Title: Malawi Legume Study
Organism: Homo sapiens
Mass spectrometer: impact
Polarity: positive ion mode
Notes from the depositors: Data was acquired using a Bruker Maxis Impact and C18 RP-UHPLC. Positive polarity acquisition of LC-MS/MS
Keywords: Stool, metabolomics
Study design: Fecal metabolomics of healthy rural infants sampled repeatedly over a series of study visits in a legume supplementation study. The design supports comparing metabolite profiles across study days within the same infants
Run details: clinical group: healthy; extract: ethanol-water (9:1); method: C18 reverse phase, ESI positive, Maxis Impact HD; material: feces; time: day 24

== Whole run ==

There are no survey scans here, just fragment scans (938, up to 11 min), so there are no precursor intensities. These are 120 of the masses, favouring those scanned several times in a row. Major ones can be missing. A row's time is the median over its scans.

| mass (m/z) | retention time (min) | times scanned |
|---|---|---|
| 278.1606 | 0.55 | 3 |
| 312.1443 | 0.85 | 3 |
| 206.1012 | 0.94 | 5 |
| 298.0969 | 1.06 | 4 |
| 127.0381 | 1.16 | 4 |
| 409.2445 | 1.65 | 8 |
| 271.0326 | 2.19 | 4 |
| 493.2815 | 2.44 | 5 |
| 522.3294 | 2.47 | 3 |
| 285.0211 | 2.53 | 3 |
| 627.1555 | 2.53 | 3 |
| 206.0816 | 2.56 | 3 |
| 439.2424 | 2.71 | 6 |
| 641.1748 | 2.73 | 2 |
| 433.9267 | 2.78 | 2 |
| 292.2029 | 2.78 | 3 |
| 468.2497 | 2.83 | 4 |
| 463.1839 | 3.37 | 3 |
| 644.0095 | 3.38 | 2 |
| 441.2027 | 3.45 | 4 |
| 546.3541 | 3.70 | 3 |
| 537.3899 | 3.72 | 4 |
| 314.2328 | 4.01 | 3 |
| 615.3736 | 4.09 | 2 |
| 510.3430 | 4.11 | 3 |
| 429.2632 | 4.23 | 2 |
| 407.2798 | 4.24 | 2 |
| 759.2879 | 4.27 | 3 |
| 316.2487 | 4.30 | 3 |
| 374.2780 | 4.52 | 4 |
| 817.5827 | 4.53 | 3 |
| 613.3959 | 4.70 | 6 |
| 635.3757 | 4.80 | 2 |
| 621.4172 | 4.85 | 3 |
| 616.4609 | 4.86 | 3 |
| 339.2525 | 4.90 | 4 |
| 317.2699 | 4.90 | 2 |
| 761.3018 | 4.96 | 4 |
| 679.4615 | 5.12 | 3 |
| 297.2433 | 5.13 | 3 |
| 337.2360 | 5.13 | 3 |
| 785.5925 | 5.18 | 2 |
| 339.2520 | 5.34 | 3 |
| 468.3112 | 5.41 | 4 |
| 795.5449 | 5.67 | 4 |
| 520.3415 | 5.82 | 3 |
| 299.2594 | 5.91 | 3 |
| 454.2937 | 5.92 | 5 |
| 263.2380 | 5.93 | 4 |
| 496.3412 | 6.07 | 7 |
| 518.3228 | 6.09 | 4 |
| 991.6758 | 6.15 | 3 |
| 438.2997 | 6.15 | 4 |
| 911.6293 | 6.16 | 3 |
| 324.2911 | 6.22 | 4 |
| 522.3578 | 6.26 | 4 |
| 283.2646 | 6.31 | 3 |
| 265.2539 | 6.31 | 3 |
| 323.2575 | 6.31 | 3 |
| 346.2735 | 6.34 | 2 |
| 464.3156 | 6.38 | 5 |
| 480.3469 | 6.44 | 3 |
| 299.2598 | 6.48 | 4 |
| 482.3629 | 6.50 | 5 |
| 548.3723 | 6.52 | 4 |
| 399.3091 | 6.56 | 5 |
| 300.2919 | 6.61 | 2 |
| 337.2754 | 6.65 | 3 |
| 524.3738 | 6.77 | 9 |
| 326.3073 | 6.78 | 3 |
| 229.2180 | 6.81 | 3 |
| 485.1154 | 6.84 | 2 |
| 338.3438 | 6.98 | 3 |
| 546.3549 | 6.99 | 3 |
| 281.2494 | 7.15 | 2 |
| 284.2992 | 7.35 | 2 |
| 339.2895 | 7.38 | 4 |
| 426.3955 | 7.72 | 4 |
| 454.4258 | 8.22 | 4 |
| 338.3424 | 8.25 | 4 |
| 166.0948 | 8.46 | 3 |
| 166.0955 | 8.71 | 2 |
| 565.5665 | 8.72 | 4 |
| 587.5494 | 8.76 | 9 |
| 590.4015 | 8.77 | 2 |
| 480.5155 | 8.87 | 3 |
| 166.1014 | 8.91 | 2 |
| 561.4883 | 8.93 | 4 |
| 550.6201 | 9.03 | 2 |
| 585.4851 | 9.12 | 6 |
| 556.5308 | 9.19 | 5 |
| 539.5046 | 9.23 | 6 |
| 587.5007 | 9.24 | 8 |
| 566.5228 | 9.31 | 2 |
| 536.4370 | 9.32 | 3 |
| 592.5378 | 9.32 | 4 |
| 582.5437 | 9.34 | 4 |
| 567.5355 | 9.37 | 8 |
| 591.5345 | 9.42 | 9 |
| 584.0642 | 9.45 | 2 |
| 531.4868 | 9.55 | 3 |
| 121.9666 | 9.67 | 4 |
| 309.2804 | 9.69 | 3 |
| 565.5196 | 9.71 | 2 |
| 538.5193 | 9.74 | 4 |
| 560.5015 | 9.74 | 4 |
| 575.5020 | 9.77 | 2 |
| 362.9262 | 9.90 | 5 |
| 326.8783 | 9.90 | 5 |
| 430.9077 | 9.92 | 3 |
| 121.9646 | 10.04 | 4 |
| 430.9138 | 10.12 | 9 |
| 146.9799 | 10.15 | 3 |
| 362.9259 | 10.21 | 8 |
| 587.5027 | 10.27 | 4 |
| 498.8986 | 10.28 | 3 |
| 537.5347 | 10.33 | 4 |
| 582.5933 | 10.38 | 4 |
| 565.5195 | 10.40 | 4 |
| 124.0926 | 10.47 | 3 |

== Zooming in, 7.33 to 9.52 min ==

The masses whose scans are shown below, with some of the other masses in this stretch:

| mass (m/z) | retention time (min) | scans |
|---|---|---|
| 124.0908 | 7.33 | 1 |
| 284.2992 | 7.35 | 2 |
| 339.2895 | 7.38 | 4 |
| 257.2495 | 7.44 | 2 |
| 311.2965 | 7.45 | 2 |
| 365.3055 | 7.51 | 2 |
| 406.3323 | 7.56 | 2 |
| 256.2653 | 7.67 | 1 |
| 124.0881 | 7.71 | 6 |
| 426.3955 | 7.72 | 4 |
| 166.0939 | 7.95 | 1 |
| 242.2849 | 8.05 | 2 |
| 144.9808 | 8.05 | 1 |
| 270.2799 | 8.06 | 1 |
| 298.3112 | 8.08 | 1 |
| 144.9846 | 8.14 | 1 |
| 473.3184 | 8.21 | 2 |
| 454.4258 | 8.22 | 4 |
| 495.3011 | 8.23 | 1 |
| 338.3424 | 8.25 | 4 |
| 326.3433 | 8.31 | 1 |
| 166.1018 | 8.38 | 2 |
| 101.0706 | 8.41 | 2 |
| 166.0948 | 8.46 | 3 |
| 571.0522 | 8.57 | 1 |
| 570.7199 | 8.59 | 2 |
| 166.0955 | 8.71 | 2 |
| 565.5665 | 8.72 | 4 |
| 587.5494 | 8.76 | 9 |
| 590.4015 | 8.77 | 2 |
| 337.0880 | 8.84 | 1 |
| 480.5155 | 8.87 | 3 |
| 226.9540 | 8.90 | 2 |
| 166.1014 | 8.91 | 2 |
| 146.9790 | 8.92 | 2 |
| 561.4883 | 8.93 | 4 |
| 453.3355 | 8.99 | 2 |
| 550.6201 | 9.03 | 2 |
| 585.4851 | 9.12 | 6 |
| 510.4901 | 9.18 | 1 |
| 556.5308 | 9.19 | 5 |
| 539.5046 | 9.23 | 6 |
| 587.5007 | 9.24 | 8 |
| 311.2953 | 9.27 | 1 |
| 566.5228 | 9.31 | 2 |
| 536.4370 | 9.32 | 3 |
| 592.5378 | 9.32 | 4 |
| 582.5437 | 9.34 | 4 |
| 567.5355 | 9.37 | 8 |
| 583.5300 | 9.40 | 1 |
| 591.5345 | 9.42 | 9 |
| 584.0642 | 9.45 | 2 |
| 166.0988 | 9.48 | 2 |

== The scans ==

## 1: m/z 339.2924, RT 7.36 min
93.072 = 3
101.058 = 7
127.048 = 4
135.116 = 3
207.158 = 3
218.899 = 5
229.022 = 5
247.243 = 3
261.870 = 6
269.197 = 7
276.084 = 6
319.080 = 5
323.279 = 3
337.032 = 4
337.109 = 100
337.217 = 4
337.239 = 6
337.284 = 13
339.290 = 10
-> Tentative composition C21H39O3+. This scan alone may not settle the call. Some main peaks are unassigned, so the spectrum may be mixed.

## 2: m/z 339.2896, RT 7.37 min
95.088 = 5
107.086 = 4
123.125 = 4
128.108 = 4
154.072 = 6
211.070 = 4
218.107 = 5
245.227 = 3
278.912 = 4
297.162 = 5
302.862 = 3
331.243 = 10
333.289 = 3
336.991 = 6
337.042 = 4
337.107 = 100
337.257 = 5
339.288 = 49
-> Tentative composition C21H39O3+. This scan alone may not settle the call. Some main peaks are unassigned, so the spectrum may be mixed.

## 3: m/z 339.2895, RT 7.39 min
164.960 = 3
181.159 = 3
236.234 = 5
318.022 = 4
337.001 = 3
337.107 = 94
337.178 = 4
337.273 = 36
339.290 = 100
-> Tentative composition C21H39O3+. This scan alone may not settle the call.

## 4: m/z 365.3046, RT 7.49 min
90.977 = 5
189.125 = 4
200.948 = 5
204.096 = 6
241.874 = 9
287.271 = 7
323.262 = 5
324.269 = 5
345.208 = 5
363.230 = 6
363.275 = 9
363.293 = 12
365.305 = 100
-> Tentative composition C23H41O3+. This scan alone may not settle the call.

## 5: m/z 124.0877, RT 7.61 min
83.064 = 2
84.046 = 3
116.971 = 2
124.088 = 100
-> Tentative composition C6H10N3+. This scan alone may not settle the call.

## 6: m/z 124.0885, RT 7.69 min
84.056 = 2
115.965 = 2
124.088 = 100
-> Ion C6H10N3+, likely [M+H]+ of C6H9N3; structure open. (p = 0.72).
Peak formulas, by exact mass: 84.056: C3H6N3+ (loss of C3H4) | 124.088: precursor

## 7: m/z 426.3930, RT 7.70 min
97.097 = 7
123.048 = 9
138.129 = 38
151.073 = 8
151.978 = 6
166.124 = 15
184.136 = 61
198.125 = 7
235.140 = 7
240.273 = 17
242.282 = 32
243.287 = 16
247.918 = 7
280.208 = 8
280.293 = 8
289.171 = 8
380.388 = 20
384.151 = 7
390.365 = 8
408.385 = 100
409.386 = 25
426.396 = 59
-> Composition C26H52NO3+; not identified further. This scan alone may not settle the call. (p = 0.96).
Peak formulas, by exact mass: 138.129: C9H16N+ | 166.124: C10H16NO+ | 380.388: C25H50NO+ (loss of CH2O2) | 408.385: C26H50NO2+ (loss of H2O) | 426.396: precursor

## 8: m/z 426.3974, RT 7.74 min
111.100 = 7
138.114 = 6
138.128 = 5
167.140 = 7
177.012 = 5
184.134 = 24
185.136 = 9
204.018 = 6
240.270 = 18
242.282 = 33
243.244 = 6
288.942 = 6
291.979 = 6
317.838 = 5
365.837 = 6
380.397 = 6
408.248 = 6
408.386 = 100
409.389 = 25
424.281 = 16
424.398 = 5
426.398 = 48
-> Composition C26H52NO3+; not identified further. This scan alone may not settle the call. (p = 0.93).
Peak formulas, by exact mass: 138.128: C9H16N+ | 184.134: C10H18NO2+ | 240.270: C16H34N+ | 408.386: C26H50NO2+ (loss of H2O) | 426.398: precursor

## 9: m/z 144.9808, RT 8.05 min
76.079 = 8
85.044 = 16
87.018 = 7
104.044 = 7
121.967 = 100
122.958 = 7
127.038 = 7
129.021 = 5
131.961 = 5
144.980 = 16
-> Tentative composition C2H7ClO3P+. This scan alone may not settle the call. Some main peaks are unassigned, so the spectrum may be mixed.

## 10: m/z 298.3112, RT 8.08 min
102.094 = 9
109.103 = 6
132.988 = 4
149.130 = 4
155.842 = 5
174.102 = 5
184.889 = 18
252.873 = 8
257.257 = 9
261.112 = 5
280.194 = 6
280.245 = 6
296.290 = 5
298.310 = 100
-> Tentative composition C19H40NO+.

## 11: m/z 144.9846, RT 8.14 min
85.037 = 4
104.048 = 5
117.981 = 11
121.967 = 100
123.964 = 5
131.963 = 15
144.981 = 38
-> Tentative composition C5H2N2NaS+. Some main peaks are unassigned, so the spectrum may be mixed.

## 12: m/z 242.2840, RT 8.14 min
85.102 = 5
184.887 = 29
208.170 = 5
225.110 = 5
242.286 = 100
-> Tentative composition C16H36N+.

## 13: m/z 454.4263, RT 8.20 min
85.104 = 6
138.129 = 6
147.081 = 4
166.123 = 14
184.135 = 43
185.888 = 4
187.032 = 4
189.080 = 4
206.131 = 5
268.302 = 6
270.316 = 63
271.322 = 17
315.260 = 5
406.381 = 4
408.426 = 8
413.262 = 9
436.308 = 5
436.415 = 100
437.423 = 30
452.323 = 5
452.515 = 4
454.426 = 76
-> Tentatively 10-(octadecylamino)-10-oxodecanoic acid, CCCCCCCCCCCCCCCCCCNC(=O)CCCCCCCCC(=O)O or a related isomer (C28H55NO3, [M+H]+). (p = 0.64). Likely class: Fatty Acyls.
Peak formulas, by exact mass: 138.129: C9H16N+ | 166.123: C10H16NO+ | 184.135: C10H18NO2+ | 268.302: C18H38N+ | 270.316: C18H40N+ | 436.415: C28H54NO2+ (loss of H2O) | 454.426: precursor

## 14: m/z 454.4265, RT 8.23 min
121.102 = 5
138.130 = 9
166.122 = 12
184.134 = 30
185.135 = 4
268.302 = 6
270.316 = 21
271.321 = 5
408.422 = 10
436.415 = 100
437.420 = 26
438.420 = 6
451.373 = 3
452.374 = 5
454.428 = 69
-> Tentatively 10-(octadecylamino)-10-oxodecanoic acid, CCCCCCCCCCCCCCCCCCNC(=O)CCCCCCCCC(=O)O or a related isomer (C28H55NO3, [M+H]+). (p = 0.67). Likely class: Fatty Acyls.
Peak formulas, by exact mass: 121.102: C9H13+ | 166.122: C10H16NO+ | 184.134: C10H18NO2+ | 268.302: C18H38N+ | 270.316: C18H40N+ | 408.422: C27H54NO+ (loss of CH2O2) | 436.415: C28H54NO2+ (loss of H2O) | 454.428: precursor

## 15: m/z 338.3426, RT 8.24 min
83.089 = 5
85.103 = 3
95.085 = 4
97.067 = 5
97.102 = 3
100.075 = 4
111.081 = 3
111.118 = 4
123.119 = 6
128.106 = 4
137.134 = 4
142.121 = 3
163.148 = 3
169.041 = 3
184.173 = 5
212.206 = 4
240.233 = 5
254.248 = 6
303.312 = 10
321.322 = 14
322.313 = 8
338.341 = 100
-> Composition C22H44NO+; not identified further.

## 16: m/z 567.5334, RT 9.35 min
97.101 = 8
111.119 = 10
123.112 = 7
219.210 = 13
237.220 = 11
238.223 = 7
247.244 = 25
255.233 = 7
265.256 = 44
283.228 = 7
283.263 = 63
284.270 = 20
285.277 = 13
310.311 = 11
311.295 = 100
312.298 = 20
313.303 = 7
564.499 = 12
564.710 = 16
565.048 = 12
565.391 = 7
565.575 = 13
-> Composition C36H71O4+; not identified further. (p = 0.94). Likely class: Fatty Acyls. This scan alone may not settle the call.
Peak formulas, by exact mass: 97.101: C7H13+ | 111.119: C8H15+ | 219.210: C16H27+ | 247.244: C18H31+ | 255.233: C16H31O2+ | 265.256: C18H33O+ | 283.228: C17H31O3+ | 283.263: C18H35O2+ | 311.295: C20H39O2+

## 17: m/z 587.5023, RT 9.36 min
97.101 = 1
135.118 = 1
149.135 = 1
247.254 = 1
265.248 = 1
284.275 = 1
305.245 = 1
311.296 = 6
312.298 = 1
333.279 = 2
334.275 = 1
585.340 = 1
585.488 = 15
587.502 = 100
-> Composition C36H68NaO4+; not identified further.

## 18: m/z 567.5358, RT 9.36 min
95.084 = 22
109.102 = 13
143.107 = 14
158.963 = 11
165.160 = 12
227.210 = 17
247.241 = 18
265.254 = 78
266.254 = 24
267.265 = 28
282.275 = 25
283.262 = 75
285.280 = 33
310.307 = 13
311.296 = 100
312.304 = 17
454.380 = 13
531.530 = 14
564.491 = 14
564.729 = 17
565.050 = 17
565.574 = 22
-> Tentative composition C36H71O4+. (p = 0.88). Likely class: Fatty Acyls.
Peak formulas, by exact mass: 109.102: C8H13+ | 143.107: C8H15O2+ | 265.254: C18H33O+ | 283.262: C18H35O2+ | 285.280: C18H37O2+ | 311.296: C20H39O2+

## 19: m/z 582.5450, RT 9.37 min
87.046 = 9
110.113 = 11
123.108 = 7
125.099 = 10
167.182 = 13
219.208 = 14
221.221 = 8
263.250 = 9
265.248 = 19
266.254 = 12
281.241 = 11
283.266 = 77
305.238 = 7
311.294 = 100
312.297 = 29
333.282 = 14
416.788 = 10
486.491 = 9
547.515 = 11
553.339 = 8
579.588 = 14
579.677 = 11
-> Tentative composition C36H72NO4+. (p = 0.74).
Peak formulas, by exact mass: 283.266: C18H35O2+ | 311.294: C20H39O2+ | 486.491: C30H64NO3+ (loss of C6H8O) | 547.515: C36H67O3+ (loss of H2O + NH3)

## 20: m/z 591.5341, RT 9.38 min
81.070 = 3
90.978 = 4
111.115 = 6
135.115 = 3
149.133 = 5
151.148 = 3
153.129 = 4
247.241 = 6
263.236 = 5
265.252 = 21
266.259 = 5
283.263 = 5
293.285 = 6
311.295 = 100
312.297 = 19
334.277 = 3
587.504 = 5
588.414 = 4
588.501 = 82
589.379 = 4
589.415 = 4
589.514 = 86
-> Composition C38H71O4+; not identified further. This scan alone may not settle the call.

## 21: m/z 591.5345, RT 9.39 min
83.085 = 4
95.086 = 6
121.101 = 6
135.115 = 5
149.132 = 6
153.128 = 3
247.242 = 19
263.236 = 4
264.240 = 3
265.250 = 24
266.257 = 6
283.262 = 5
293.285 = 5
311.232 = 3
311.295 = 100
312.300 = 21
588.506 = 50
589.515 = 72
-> Tentative composition C38H71O4+. This scan alone may not settle the call.

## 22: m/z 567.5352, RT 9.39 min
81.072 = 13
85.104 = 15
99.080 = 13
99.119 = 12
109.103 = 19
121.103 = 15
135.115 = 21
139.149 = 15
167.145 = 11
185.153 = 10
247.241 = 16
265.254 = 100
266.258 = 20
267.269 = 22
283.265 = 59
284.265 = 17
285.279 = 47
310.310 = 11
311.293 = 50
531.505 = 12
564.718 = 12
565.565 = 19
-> Composition C36H71O4+; not identified further. This scan alone may not settle the call. (p = 0.96).
Peak formulas, by exact mass: 99.080: C6H11O+ | 109.103: C8H13+ | 121.103: C9H13+ | 139.149: C10H19+ | 167.145: C11H19O+ | 185.153: C11H21O2+ | 265.254: C18H33O+ | 267.269: C18H35O+ | 283.265: C18H35O2+ | 285.279: C18H37O2+

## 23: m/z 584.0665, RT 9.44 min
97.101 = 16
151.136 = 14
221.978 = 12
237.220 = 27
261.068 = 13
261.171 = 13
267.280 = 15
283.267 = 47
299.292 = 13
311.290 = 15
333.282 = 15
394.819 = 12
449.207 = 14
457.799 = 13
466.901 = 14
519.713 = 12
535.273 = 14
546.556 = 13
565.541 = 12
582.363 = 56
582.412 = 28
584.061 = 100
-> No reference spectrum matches. Formula: undetermined. Fragments with one fitting formula: 97.101 C7H13+.

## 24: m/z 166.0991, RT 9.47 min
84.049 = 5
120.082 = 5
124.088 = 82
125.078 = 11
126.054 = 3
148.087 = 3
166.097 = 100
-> Tentative composition C8H12N3O+. This scan alone may not settle the call. (p = 0.62).
Peak formulas, by exact mass: 124.088: C6H10N3+ (loss of C2H2O) | 166.097: precursor
Possible structures for C8H11N3O [M+H]+ (probability): N-(4,6-dimethylpyrimidin-2-yl)acetamide, CC(=O)Nc1nc(C)cc(C)n1: 0.19 | N-(2,4-diaminophenyl)acetamide, CC(=O)Nc1ccc(N)cc1N: 0.03 | none of these: 0.78

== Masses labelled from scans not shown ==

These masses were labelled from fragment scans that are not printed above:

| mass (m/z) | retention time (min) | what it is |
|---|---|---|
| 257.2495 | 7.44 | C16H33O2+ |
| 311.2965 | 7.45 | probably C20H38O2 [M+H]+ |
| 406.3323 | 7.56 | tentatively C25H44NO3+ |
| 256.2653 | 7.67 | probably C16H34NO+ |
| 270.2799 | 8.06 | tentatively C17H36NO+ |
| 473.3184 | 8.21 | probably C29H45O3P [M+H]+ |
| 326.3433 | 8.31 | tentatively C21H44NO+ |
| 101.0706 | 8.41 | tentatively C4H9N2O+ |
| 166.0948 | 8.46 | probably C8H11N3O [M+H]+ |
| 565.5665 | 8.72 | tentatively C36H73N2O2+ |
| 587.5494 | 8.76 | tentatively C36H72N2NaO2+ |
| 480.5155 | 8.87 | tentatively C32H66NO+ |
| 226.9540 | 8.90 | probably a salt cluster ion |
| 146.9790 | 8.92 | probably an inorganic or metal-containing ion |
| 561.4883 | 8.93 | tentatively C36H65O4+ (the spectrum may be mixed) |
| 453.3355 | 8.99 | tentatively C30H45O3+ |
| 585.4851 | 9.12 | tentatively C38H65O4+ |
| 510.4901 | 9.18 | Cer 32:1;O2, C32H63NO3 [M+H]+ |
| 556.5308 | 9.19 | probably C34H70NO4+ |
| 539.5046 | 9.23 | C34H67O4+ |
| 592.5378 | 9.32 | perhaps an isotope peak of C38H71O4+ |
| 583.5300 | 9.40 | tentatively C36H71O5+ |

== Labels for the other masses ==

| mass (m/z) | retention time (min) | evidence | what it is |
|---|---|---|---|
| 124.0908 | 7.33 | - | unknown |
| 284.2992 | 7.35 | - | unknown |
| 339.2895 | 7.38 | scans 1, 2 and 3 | tentatively C21H39O3+ (the spectrum may be mixed) |
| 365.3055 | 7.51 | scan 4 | tentatively C23H41O3+ |
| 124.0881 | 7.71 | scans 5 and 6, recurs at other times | probably C6H9N3 [M+H]+ (perhaps background, or a peak's tail) |
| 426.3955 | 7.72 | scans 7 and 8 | probably C26H52NO3+ |
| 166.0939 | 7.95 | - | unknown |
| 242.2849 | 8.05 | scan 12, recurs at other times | tentatively C16H36N+ (perhaps background, or a peak's tail) |
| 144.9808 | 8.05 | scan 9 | tentatively C2H7ClO3P+ (the spectrum may be mixed) |
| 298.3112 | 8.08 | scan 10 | tentatively C19H40NO+ |
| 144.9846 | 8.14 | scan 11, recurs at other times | tentatively C5H2N2NaS+ (the spectrum may be mixed) (perhaps background, or a peak's tail) |
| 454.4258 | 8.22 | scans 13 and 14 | tentatively 10-(octadecylamino)-10-oxodecanoic acid or an isomer, C28H55NO3 [M+H]+, usually a lab contaminant |
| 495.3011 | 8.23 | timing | probably [M+Na]+ of the molecule that gives 473.3184 (C29H45O3P) |
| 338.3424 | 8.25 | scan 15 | probably C22H44NO+ |
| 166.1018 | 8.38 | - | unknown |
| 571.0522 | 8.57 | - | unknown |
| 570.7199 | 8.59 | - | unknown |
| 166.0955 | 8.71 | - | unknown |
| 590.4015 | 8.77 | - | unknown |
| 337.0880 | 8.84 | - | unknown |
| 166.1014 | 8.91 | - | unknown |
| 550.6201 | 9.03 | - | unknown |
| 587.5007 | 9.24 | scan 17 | probably C36H68NaO4+ |
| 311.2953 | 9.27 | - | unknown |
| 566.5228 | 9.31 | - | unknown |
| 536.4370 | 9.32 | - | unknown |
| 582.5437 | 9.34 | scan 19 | tentatively C36H72NO4+ |
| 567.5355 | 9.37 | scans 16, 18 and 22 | probably C36H71O4+ |
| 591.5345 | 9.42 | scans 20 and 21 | probably C38H71O4+ |
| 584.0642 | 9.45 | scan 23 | unknown |
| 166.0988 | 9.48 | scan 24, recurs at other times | tentatively C8H12N3O+ (perhaps background, or a peak's tail) |

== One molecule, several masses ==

- At 8.21 min, 2 masses probably come from one molecule, C29H45O3P: 473.3184 [M+H]+ and 495.3011 [M+Na]+.